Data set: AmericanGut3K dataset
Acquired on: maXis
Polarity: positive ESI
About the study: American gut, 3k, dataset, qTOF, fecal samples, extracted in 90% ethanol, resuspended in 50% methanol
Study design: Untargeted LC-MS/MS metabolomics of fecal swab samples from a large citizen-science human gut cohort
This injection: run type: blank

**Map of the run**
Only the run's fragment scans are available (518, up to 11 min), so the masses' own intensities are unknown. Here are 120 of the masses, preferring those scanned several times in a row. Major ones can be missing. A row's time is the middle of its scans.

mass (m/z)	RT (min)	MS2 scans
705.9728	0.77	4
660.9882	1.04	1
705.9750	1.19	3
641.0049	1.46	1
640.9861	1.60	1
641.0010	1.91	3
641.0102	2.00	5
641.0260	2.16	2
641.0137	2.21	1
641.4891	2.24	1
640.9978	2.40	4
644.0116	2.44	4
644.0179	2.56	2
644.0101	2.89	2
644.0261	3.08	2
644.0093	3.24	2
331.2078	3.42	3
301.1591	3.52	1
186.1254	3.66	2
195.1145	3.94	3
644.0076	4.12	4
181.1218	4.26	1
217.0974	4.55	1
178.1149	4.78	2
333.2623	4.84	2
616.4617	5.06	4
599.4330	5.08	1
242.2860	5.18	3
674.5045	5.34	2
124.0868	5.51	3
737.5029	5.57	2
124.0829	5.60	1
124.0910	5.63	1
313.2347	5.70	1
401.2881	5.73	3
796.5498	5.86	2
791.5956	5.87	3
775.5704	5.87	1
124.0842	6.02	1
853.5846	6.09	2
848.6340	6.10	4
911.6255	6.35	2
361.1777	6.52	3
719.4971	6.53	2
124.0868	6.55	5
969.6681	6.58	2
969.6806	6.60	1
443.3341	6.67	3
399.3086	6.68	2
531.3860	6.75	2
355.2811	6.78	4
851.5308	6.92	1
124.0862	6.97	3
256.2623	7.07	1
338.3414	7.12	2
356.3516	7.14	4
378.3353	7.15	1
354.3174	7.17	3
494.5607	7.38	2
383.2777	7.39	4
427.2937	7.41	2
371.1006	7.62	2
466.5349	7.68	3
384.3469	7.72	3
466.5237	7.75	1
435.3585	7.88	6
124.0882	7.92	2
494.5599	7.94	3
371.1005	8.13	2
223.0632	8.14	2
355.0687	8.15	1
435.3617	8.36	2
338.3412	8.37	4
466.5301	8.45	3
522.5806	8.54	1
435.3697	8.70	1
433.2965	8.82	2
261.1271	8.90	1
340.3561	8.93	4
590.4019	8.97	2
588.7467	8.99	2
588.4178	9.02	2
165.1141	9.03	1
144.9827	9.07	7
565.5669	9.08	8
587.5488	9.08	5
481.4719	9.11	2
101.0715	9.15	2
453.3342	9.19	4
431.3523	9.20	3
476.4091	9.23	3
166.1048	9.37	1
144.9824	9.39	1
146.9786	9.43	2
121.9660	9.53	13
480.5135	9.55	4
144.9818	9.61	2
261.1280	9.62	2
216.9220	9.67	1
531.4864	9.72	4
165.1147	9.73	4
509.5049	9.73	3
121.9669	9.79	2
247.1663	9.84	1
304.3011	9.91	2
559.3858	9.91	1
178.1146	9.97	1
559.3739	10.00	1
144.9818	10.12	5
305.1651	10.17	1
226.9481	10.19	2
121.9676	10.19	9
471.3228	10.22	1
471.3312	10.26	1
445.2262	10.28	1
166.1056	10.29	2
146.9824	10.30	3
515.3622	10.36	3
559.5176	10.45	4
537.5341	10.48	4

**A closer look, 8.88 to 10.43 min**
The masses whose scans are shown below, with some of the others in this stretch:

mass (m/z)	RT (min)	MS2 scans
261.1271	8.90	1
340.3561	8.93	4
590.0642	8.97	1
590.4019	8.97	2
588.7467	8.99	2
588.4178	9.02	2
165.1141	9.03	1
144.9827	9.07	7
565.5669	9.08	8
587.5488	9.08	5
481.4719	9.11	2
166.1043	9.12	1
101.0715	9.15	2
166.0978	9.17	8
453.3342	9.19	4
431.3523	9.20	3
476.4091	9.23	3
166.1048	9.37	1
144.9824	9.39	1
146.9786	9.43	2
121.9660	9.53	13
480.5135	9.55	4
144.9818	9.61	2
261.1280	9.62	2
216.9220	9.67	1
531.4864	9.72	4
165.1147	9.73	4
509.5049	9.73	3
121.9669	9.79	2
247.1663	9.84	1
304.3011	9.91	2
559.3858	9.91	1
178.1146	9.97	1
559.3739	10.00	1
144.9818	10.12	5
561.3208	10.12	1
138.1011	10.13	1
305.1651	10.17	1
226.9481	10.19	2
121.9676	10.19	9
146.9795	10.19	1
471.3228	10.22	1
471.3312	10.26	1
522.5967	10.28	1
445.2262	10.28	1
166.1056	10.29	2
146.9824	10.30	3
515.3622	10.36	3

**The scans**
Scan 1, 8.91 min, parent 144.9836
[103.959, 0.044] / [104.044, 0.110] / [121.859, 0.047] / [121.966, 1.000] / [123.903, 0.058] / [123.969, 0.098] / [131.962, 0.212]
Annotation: Best ion formula, uncertain: C5H2N2NaS+. A better scan would help confirm this. Some main peaks are unassigned, so the spectrum may be mixed.

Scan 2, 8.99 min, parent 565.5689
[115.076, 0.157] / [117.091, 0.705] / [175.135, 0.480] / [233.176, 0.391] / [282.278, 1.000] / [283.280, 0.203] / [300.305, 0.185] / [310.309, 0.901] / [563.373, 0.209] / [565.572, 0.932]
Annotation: Small ions: 115.076 C6H11O2+. Candidate ion formulas, none certain: C36H73N2O2+, score 0.12. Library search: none.

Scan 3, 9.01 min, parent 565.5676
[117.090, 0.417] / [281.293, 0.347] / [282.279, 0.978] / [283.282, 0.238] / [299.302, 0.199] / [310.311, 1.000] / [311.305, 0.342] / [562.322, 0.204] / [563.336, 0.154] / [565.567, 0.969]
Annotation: Best ion formula, uncertain: C36H73N2O2+. A better scan would help confirm this. (p = 0.79).
Ranked candidates for C36H72N2O2 [M+H]+: 0.15 N-[2-(hexadecanoylamino)ethyl]octadecanamide, CCCCCCCCCCCCCCCCCC(=O)NCCNC(=O)CCCCCCCCCCCCCCC; 0.09 N-[4-(hexadecanoylamino)butyl]hexadecanamide, CCCCCCCCCCCCCCCC(=O)NCCCCNC(=O)CCCCCCCCCCCCCCC; 0.76 not listed
Assigned peaks: 565.567: C36H73N2O2+ (precursor); 311.305: C19H39N2O+; 310.311: C20H40NO+; 282.279: C18H36NO+; 281.293: C18H37N2+; 117.090: C6H13O2+

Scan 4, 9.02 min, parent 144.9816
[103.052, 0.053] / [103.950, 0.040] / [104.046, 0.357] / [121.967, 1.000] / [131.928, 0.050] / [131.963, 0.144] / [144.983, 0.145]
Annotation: Best ion formula, uncertain: C2H7ClO3P+. A better scan would help confirm this. Some main peaks are unassigned, so the spectrum may be mixed.

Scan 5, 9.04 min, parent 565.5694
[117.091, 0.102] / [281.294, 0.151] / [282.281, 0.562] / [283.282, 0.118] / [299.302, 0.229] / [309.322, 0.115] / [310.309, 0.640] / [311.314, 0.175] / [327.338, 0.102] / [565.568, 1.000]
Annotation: Best ion formula, uncertain: C36H73N2O2+. A better scan would help confirm this.

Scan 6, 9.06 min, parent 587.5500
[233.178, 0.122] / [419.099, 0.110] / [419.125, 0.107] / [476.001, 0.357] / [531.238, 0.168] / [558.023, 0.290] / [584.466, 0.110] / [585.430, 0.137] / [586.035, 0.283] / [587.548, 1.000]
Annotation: Best ion formula, uncertain: C36H72N2NaO2+. This ion alone may not settle the call. Some main peaks are unassigned, so the spectrum may be mixed.

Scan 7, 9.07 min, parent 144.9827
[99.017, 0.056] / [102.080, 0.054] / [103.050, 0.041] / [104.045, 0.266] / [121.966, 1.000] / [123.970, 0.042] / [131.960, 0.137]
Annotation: Best ion formula, uncertain: C5H2N2NaS+. A better scan would help confirm this. Some main peaks are unassigned, so the spectrum may be mixed.

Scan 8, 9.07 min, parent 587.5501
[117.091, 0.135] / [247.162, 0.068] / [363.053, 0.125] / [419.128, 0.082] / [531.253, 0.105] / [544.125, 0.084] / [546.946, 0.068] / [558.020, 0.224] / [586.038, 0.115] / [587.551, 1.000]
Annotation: Best ion formula, uncertain: C36H72N2NaO2+. This ion alone may not settle the call.

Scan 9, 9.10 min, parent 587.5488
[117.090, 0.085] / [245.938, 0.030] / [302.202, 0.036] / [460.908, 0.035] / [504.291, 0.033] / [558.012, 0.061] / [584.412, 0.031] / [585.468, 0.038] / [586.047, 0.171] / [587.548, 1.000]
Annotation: Best ion formula, uncertain: C36H72N2NaO2+. This ion alone may not settle the call.

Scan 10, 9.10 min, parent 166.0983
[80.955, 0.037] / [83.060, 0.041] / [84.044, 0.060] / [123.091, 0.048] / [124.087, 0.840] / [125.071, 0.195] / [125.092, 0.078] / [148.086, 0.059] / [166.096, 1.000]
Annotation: Likely formula C8H11N3O ([M+H]+, ion C8H12N3O+). (p = 0.80).
Ranked candidates for C8H11N3O [M+H]+: 0.06 N-(2,4-diaminophenyl)acetamide, CC(=O)Nc1ccc(N)cc1N; 0.05 CC(=O)Nc1ccc(C)c(N)n1 (in silico); 0.04 CC(=O)Nc1nc(N)ccc1C (in silico); 0.04 CC(=O)Nc1cc(C)cc(N)n1 (in silico); 0.81 not listed
Assigned peaks: 166.096: C8H12N3O+ (precursor); 148.086: C8H10N3+ (loss of H2O); 125.071: C6H9N2O+ (loss of C2H3N); 124.087: C6H10N3+ (loss of C2H2O); 123.091: C7H11N2+ (loss of HNCO); 84.044: C4H6NO+ (loss of C4H6N2); 83.060: C4H7N2+ (loss of C4H5NO)

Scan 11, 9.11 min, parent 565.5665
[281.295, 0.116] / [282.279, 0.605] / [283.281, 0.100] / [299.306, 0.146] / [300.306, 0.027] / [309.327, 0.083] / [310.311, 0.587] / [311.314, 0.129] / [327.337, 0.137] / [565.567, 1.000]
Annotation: [M+H]+ of C36H72N2O2; probably N-[2-(hexadecanoylamino)ethyl]octadecanamide, CCCCCCCCCCCCCCCCCC(=O)NCCNC(=O)CCCCCCCCCCCCCCC or a near isomer. (p = 0.73). Class: Fatty Acyls.
Assigned peaks: 565.567: C36H73N2O2+ (precursor); 327.337: C20H43N2O+; 310.311: C20H40NO+; 309.327: C20H41N2+; 299.306: C18H39N2O+; 282.279: C18H36NO+; 281.295: C18H37N2+

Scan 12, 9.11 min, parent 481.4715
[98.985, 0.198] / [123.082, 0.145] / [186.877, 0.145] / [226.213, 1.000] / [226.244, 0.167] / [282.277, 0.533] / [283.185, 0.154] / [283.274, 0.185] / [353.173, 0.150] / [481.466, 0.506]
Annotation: The ion is C30H61N2O2+. A better scan would help confirm this.

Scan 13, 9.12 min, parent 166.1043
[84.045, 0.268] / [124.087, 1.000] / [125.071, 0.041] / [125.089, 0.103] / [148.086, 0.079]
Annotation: No formula scored well. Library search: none.

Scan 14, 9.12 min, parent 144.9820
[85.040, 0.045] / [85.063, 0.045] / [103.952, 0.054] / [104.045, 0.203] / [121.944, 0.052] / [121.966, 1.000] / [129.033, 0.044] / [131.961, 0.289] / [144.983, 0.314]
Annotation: Best ion formula, uncertain: C5H2N2NaS+. A better scan would help confirm this. Some main peaks are unassigned, so the spectrum may be mixed.

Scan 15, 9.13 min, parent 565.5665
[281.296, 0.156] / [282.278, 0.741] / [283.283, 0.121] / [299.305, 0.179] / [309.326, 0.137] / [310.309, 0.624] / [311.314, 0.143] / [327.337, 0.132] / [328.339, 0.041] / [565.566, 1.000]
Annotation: [M+H]+ of C36H72N2O2; probably N-[2-(hexadecanoylamino)ethyl]octadecanamide, CCCCCCCCCCCCCCCCCC(=O)NCCNC(=O)CCCCCCCCCCCCCCC or a near isomer. (p = 0.73). Class: Fatty Acyls.
Assigned peaks: 565.566: C36H73N2O2+ (precursor); 327.337: C20H43N2O+; 310.309: C20H40NO+; 309.326: C20H41N2+; 299.305: C18H39N2O+; 282.278: C18H36NO+; 281.296: C18H37N2+

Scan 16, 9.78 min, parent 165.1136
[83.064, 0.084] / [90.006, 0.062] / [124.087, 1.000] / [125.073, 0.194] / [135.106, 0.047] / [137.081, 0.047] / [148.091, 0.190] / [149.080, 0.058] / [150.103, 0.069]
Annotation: Candidate ion formulas, none certain: C8H13N4+, score 0.65. If C8H13N4+: fragment formulas: 137.081 C6H9N4+, 124.087 C6H10N3+. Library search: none.

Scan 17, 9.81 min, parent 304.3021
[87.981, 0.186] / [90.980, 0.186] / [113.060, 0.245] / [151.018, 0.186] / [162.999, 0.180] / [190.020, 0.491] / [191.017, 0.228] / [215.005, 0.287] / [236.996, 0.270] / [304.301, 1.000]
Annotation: No formula scored well. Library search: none.

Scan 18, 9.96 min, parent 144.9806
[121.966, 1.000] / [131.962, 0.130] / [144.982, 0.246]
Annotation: Reads as inorganic or metal-containing ion. (p = 0.80)

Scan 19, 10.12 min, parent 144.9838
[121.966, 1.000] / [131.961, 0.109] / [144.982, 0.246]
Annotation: Best ion formula, uncertain: C5H2N2NaS+. A better scan would help confirm this. Some main peaks are unassigned, so the spectrum may be mixed.

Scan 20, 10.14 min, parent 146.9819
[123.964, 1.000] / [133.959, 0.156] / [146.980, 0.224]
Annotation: Reads as inorganic or metal-containing ion. (p = 0.80)

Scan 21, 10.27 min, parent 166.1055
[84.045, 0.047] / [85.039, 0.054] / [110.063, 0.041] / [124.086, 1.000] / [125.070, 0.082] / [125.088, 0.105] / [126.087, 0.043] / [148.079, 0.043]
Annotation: No formula scored well. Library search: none.

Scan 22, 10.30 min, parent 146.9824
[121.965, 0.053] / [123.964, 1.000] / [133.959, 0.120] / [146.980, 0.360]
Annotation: Reads as inorganic or metal-containing ion. (p = 0.80)

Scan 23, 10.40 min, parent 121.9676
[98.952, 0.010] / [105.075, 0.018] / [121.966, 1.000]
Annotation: Reads as inorganic or metal-containing ion. A better scan would help confirm this. (p = 0.51)

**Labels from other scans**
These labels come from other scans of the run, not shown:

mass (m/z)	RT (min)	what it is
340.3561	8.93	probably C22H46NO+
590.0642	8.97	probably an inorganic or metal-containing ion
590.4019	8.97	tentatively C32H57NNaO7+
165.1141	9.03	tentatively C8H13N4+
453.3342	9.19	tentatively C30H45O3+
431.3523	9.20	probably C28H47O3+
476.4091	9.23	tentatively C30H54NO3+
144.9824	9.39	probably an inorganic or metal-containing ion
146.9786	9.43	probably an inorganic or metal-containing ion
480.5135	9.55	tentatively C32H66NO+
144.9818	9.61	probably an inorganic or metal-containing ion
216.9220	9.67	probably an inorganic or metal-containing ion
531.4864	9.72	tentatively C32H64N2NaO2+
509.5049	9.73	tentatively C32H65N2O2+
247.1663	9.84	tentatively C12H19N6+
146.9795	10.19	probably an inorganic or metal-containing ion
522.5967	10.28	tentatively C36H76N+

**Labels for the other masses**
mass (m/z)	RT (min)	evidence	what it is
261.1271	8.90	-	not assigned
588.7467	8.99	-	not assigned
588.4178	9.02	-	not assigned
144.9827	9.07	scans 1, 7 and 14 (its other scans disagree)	tentatively C5H2N2NaS+ (the spectrum may be mixed)
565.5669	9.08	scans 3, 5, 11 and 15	likely N-[2-(hexadecanoylamino)ethyl]octadecanamide or an isomer, C36H72N2O2 [M+H]+, usually a lab contaminant
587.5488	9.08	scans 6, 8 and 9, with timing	probably [M+Na]+ of the molecule that gives 565.5669 (likely N-[2-(hexadecanoylamino)ethyl]octadecanamide or an isomer), usually a lab contaminant
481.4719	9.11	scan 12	probably C30H61N2O2+
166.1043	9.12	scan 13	not assigned
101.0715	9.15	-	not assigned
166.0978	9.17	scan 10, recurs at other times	probably C8H11N3O [M+H]+ (perhaps background, or a peak's tail)
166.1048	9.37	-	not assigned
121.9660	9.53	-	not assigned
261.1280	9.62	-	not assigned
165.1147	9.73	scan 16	not assigned
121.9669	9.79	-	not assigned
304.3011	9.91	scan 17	not assigned
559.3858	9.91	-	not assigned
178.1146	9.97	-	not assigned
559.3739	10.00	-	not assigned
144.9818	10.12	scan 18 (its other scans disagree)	probably an inorganic or metal-containing ion
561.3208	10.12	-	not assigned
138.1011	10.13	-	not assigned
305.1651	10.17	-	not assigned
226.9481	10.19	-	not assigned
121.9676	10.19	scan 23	probably an inorganic or metal-containing ion
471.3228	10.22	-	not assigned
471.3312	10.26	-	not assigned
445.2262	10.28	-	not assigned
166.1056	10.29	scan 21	not assigned
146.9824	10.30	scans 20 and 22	probably an inorganic or metal-containing ion
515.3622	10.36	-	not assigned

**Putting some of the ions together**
- At 9.08 min, 2 masses probably come from one molecule, likely N-[2-(hexadecanoylamino)ethyl]octadecanamide or an isomer (C36H72N2O2), usually a lab contaminant: 565.5669 [M+H]+ and 587.5488 [M+Na]+.